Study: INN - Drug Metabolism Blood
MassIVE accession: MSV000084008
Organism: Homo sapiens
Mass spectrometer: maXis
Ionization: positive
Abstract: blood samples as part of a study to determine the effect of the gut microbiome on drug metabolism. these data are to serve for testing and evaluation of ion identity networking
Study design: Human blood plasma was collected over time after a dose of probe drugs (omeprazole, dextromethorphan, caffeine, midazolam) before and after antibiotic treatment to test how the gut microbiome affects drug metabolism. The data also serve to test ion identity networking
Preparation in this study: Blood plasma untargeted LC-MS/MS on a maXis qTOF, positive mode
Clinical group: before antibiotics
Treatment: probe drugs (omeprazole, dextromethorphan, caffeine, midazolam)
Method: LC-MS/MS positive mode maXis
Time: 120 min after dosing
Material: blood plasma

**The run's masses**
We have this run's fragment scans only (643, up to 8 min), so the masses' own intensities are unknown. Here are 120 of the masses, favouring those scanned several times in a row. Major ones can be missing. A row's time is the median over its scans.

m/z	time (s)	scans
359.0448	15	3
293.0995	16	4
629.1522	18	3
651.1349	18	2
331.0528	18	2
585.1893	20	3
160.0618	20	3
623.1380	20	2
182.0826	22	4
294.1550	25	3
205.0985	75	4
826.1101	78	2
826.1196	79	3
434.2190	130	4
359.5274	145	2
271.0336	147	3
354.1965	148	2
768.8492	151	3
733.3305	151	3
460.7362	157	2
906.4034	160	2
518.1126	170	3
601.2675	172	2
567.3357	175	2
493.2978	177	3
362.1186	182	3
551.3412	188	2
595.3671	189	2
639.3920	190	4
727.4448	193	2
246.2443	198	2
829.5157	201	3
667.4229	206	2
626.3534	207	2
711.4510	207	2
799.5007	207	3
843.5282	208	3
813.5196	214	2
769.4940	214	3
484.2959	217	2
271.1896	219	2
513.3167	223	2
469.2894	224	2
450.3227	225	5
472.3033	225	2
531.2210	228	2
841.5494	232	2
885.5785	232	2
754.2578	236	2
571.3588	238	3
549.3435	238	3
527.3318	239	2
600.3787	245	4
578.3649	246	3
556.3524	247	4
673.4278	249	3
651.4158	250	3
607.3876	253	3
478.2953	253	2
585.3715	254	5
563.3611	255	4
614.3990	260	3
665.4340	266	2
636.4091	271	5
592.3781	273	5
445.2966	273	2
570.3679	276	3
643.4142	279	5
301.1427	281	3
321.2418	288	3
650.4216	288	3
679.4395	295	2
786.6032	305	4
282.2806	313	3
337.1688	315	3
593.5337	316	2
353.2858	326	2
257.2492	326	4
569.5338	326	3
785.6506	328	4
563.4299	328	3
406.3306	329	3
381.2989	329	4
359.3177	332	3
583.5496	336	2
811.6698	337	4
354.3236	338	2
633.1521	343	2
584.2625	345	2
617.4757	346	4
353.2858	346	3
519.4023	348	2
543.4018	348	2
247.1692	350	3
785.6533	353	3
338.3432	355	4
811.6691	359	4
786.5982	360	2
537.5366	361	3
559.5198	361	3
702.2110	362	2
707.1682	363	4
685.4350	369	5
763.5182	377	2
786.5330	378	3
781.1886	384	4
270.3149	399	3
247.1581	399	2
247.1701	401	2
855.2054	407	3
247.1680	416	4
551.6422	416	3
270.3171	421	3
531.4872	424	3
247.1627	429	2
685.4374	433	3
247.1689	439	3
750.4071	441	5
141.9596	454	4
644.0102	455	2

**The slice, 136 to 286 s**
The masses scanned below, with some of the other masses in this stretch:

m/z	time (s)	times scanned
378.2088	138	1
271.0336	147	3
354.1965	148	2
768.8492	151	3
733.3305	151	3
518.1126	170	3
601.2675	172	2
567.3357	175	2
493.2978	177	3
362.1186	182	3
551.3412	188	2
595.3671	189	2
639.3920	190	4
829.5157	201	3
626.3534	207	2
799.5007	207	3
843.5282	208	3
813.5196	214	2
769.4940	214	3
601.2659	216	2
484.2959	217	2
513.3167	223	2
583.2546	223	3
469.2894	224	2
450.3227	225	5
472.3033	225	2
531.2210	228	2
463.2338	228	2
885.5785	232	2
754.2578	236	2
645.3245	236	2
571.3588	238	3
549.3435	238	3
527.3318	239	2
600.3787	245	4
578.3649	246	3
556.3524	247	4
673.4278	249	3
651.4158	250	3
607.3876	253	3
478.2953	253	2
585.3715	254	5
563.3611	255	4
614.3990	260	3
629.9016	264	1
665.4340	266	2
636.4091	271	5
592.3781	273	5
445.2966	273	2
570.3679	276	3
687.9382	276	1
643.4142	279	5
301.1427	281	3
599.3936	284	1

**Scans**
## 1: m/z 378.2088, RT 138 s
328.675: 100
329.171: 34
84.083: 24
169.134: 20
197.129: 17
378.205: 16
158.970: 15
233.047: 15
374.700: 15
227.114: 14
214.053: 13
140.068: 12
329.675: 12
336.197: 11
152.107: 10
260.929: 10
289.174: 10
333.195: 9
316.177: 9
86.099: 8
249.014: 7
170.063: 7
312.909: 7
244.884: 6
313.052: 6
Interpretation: Precursor loses C2H2O to 336.197. Small ions: 84.083 C5H10N+. Commonly read as 84.083 (lysine or pipecolate immonium), though other structures fit.

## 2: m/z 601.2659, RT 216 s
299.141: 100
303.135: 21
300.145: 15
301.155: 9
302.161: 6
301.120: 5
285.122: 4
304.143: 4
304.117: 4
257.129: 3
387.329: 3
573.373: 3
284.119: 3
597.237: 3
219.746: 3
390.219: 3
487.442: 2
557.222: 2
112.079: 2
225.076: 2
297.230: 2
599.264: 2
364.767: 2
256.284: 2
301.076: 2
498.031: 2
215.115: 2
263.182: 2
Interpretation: Ion C33H37N4O7+, likely [M+H]+ of C33H36N4O7; structure open. Likely class: Tetrapyrroles and derivatives.
Assigned peaks:
- 301.155 C17H21N2O3+
- 302.161 C14H24NO6+

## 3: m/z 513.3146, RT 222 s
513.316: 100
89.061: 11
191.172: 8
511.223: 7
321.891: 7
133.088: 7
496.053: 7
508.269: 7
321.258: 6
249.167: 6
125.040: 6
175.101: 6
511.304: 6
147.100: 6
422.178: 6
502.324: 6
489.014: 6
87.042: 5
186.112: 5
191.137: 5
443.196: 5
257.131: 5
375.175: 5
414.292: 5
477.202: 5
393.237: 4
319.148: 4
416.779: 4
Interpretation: Small ions: 89.061 C4H9O2+, 87.042 C4H7O2+. Commonly read as 89.061 (polyethylene glycol unit), though other structures fit.

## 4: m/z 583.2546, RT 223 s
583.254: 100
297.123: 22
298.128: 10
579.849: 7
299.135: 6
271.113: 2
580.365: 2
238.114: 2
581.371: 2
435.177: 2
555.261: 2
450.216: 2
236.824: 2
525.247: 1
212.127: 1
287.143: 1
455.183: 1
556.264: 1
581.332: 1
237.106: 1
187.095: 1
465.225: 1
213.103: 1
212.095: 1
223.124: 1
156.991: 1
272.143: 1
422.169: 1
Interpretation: Tentative composition C33H35N4O6+.
Assigned peaks:
- 213.103 C13H13N2O+
- 223.124 C15H15N2+
- 237.106 C8H17N2O6+
- 271.113 C20H15O+
- 287.143 C21H19O+
- 299.135 C12H19N4O5+
- 450.216 C29H28N3O2+
- 525.247 C31H33N4O4+
- 555.261 C32H35N4O5+
- 583.254 C33H35N4O6+ precursor
Possible structures for C33H34N4O6 [M+H]+ (probability):
- C=CC1=C(C)C(=O)NC1=Cc1[nH]c(Cc2[nH]c3c(c2CCC(=O)O)C(C)C2=C(C=C)C(=O)NC2=C3)c(CCC(=O)O)c1C 0.32
- not listed 0.68

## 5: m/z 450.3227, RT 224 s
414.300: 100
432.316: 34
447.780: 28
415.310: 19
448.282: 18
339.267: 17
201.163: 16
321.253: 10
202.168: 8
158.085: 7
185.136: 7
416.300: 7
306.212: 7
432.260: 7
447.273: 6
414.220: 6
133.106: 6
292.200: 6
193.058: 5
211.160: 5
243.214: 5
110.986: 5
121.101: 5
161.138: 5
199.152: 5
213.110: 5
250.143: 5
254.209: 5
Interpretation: Ion C26H44NO5+, likely [M+H]+ of C26H43NO5; structure open.
Assigned peaks:
- 121.101 C9H13+
- 201.163 C15H21+
- 213.110 C11H17O4+
- 250.143 C14H20NO3+
- 254.209 C15H28NO2+
- 339.267 C24H35O+
- 414.300 C26H40NO3+

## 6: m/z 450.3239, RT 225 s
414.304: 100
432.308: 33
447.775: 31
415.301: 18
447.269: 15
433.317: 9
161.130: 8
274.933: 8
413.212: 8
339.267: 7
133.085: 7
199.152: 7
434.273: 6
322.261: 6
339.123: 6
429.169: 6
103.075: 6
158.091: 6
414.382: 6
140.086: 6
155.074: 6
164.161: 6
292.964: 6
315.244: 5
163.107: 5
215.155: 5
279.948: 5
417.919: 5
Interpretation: Tentatively glycodeoxycholic acid, CC(CCC(=O)NCC(=O)O)C1CCC2C3CCC4CC(O)CCC4(C)C3CC(O)C12C (C26H43NO5, [M+H]+). Likely class: Steroids and steroid derivatives.
Assigned peaks:
- 103.075 C5H11O2+
- 322.261 C16H36NO5+
- 339.267 C24H35O+
- 414.304 C26H40NO3+
- 432.308 C26H42NO4+
Possible structures for C26H43NO5 [M+H]+ (probability):
- glycodeoxycholic acid, CC(CCC(=O)NCC(=O)O)C1CCC2C3CCC4CC(O)CCC4(C)C3CC(O)C12C 0.56
- Glycohyodeoxycholic acid, CC(CCC(=O)NCC(=O)O)C1CCC2C3CC(O)C4CC(O)CCC4(C)C3CCC12C 0.09
- not listed 0.35

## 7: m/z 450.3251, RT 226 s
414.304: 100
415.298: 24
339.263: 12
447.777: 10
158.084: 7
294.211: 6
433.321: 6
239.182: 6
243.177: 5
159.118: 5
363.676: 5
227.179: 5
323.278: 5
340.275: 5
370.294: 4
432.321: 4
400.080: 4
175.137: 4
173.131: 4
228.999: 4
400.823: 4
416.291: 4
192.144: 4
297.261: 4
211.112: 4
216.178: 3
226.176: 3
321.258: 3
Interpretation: Ion C26H44NO5+, likely [M+H]+ of C26H43NO5; structure open. Likely class: Steroids and steroid derivatives.
Assigned peaks:
- 159.118 C12H15+
- 227.179 C17H23+
- 239.182 C18H23+
- 243.177 C17H23O+
- 370.294 C21H40NO4+
- 414.304 C26H40NO3+

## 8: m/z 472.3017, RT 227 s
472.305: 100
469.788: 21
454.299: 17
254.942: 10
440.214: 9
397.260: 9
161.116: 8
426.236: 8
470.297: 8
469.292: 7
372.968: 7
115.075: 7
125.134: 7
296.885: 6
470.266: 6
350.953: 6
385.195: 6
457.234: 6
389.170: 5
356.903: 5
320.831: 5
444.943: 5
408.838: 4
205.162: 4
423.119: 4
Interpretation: Comes out with scan 6, and the two masses fit one molecule, C26H43NO5, as [M+H]+ there and [M+Na]+ here. So this ion is probably C26H43NNaO5+.

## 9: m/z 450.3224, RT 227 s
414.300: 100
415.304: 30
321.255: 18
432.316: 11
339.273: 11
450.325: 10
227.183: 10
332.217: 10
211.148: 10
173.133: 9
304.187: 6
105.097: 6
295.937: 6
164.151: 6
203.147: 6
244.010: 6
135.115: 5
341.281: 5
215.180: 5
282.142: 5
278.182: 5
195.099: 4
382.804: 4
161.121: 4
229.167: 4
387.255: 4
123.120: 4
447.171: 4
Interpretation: Tentatively glycodeoxycholic acid, CC(CCC(=O)NCC(=O)O)C1CCC2C3CCC4CC(O)CCC4(C)C3CC(O)C12C (C26H43NO5, [M+H]+).
Assigned peaks:
- 135.115 C10H15+
- 173.133 C13H17+
- 211.148 C16H19+
- 215.180 C16H23+
- 321.255 C24H33+
- 341.281 C24H37O+
- 414.300 C26H40NO3+
- 432.316 C26H42NO4+
- 450.325 C26H44NO5+ precursor
Possible structures for C26H43NO5 [M+H]+ (probability):
- glycodeoxycholic acid, CC(CCC(=O)NCC(=O)O)C1CCC2C3CCC4CC(O)CCC4(C)C3CC(O)C12C 0.56
- Glycohyodeoxycholic acid, CC(CCC(=O)NCC(=O)O)C1CCC2C3CC(O)C4CC(O)CCC4(C)C3CCC12C 0.05
- not listed 0.39

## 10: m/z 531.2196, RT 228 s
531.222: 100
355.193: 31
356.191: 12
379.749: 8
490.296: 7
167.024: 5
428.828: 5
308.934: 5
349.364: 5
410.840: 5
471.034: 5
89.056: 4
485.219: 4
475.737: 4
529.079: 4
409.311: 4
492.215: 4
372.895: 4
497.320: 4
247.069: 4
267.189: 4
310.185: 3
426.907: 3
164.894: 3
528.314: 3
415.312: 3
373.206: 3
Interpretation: Tentative composition C26H36NaO10+. A better scan would help confirm this.

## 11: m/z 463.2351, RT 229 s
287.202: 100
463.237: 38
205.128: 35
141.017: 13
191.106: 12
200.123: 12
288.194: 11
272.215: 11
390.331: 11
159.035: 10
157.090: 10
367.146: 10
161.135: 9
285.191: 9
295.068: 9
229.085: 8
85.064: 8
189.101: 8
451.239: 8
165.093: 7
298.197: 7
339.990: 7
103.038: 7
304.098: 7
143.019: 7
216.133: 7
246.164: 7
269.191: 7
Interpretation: Tentative composition C25H35O8+. A better scan would help confirm this.
Assigned peaks:
- 85.064 C5H9O+
- 103.038 C4H7O3+
- 141.017 C6H5O4+
- 191.106 C12H15O2+
- 229.085 C14H13O3+
- 269.191 C19H25O+
- 287.202 C19H27O2+
- 463.237 C25H35O8+ precursor

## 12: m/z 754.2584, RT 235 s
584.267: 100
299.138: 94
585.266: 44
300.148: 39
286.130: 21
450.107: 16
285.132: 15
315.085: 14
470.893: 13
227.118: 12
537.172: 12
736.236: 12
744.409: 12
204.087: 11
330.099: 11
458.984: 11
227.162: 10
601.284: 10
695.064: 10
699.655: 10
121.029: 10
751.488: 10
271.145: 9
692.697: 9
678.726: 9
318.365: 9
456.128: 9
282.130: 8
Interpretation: Formula candidates: C34H44NO18+ 0.15.

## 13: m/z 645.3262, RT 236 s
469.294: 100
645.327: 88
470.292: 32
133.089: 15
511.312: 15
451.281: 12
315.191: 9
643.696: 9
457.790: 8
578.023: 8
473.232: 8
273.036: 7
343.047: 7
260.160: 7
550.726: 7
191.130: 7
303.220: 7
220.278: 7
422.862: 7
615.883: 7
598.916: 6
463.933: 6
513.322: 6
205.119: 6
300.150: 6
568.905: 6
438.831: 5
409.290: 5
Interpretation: Tentative composition C33H50NaO11+. A better scan would help confirm this.
Assigned peaks:
- 191.130 C9H19O4+
- 205.119 C11H18NaO2+
- 303.220 C16H31O5+
- 315.191 C18H28NaO3+
- 343.047 C17H11O8+
- 645.327 C33H50NaO11+ precursor

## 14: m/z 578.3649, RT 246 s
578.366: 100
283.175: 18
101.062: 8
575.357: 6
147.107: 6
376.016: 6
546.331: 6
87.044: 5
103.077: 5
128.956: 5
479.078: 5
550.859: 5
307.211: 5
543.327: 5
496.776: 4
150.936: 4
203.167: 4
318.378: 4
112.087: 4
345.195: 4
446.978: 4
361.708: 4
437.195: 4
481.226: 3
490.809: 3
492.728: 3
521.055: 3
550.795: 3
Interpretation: Precursor loses H2O + NH3 to 543.327. Small ions: 87.044 C4H7O2+.

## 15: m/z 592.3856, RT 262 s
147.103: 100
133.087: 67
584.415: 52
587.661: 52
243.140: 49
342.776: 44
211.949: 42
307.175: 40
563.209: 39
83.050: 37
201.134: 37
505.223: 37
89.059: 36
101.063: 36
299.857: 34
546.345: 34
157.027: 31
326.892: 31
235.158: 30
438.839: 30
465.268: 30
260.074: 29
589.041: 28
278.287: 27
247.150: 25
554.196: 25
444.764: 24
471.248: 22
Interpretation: Precursor loses C2H6O to 546.345. Small ions: 89.059 C4H9O2+. Commonly read as 89.059 (polyethylene glycol unit), though other structures fit.

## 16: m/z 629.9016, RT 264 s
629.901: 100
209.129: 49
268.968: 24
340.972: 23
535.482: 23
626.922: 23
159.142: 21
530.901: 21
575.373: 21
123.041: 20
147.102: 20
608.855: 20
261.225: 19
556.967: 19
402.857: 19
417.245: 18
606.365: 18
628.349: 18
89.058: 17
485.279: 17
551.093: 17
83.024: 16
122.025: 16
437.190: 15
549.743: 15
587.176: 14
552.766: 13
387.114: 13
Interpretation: Small ions: 89.058 C4H9O2+, 83.024 C3H3N2O+. Commonly read as 89.058 (polyethylene glycol unit), though other structures fit.

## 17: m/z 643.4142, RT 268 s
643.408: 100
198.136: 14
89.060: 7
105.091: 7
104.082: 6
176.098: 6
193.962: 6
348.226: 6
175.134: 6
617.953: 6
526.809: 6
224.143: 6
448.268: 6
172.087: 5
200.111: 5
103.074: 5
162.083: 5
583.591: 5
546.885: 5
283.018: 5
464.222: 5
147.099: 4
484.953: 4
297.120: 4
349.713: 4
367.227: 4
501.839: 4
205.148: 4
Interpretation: Small ions: 105.091 C5H13O2+, 104.082 C3H10N3O+, 89.060 C4H9O2+. Commonly read as 89.060 (polyethylene glycol unit), though other structures fit.

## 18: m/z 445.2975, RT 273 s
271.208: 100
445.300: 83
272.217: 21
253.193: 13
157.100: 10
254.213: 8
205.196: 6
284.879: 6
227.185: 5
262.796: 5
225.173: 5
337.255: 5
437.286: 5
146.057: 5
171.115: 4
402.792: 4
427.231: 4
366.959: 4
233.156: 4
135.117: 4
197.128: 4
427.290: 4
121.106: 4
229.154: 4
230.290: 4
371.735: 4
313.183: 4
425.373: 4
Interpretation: Tentative composition C27H41O5+. A better scan would help confirm this.
Assigned peaks:
- 157.100 C12H13+
- 205.196 C15H25+
- 233.156 C15H21O2+
- 253.193 C19H25+
- 271.208 C19H27O+
- 337.255 C24H33O+
- 445.300 C27H41O5+ precursor

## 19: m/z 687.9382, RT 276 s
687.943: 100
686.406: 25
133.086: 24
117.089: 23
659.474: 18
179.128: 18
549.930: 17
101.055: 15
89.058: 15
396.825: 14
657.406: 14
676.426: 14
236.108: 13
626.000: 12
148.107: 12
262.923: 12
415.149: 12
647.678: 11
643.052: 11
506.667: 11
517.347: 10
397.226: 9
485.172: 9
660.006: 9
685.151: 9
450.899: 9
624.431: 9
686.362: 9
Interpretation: Small ions: 148.107 C5H14N3O2+, 89.058 C4H9O2+. Commonly read as 89.058 (polyethylene glycol unit), though other structures fit.

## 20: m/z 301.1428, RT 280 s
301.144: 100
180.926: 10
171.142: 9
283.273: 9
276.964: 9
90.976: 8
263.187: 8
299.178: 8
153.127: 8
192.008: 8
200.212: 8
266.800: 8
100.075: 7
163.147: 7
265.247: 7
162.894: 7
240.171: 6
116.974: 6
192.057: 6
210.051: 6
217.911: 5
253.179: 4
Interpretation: Tentative composition C16H22NaO4+. A better scan would help confirm this.

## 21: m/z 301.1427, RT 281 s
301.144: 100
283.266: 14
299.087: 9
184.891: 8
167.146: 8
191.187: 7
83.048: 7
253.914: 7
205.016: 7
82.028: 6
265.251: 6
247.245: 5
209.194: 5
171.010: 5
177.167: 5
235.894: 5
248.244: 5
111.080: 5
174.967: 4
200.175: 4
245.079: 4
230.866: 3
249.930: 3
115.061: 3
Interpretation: Tentative composition C16H22NaO4+. A better scan would help confirm this.

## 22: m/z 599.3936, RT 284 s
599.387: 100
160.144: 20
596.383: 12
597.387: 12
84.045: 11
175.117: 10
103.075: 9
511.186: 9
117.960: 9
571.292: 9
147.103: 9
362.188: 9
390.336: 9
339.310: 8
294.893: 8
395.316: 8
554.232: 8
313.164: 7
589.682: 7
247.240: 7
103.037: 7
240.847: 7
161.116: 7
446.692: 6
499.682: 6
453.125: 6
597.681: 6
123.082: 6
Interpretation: Small ions: 160.144 C7H18N3O+, 84.045 C4H6NO+. Commonly read as 84.045 (glutamate or glutamine fragment), though other structures fit.

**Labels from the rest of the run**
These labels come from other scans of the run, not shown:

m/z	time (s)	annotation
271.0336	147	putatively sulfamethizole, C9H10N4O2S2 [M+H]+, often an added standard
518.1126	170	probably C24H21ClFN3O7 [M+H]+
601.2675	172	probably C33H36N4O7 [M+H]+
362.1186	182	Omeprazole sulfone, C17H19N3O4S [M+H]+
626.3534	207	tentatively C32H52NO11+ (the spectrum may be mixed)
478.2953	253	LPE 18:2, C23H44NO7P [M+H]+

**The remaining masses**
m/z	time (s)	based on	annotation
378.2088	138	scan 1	unknown
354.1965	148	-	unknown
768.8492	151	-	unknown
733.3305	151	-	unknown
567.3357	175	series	probably a PEG-type polymer or detergent, one of a series 44.026 Da apart in neutral mass
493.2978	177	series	probably a PEG-type polymer or detergent, one of a series 44.026 Da apart in neutral mass
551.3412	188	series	probably a PEG-type polymer or detergent, one of a series 44.026 Da apart in neutral mass
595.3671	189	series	probably a PEG-type polymer or detergent, one of a series 44.026 Da apart in neutral mass
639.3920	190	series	probably a PEG-type polymer or detergent, one of a series 44.026 Da apart in neutral mass
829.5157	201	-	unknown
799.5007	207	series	probably a PEG-type polymer or detergent, one of a series 44.026 Da apart in neutral mass
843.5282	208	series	probably a PEG-type polymer or detergent, one of a series 44.026 Da apart in neutral mass
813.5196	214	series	probably a PEG-type polymer or detergent, one of a series 44.026 Da apart in neutral mass
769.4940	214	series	probably a PEG-type polymer or detergent, one of a series 44.026 Da apart in neutral mass
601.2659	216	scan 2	probably C33H36N4O7 [M+H]+
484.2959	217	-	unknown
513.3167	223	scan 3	unknown
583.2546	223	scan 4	tentatively C33H35N4O6+
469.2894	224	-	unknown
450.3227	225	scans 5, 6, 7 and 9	tentatively glycodeoxycholic acid, C26H43NO5 [M+H]+
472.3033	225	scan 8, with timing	probably [M+Na]+ of the molecule that gives 450.3227 (tentatively glycodeoxycholic acid)
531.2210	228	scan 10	tentatively C26H36NaO10+
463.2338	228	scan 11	tentatively C25H35O8+
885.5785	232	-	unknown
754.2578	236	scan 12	unknown
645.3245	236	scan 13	tentatively C33H50NaO11+
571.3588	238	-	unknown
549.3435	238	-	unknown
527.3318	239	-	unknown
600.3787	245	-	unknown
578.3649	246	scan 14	unknown
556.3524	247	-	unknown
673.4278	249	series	probably a PEG-type polymer or detergent, one of a series 44.026 Da apart in neutral mass
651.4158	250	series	probably a PEG-type polymer or detergent, one of a series 44.026 Da apart in neutral mass
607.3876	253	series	probably a PEG-type polymer or detergent, one of a series 44.026 Da apart in neutral mass
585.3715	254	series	probably a PEG-type polymer or detergent, one of a series 44.026 Da apart in neutral mass
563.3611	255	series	probably a PEG-type polymer or detergent, one of a series 44.026 Da apart in neutral mass
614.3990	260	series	probably a PEG-type polymer or detergent, one of a series 44.026 Da apart in neutral mass
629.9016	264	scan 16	unknown
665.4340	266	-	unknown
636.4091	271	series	probably a PEG-type polymer or detergent, one of a series 44.026 Da apart in neutral mass
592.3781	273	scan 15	unknown
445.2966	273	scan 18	tentatively C27H41O5+
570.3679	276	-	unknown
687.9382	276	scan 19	unknown
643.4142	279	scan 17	unknown
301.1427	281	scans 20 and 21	tentatively C16H22NaO4+
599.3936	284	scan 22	unknown

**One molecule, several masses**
- At 225 s, 2 masses probably come from one molecule, tentatively glycodeoxycholic acid (C26H43NO5): 450.3227 [M+H]+ and 472.3033 [M+Na]+.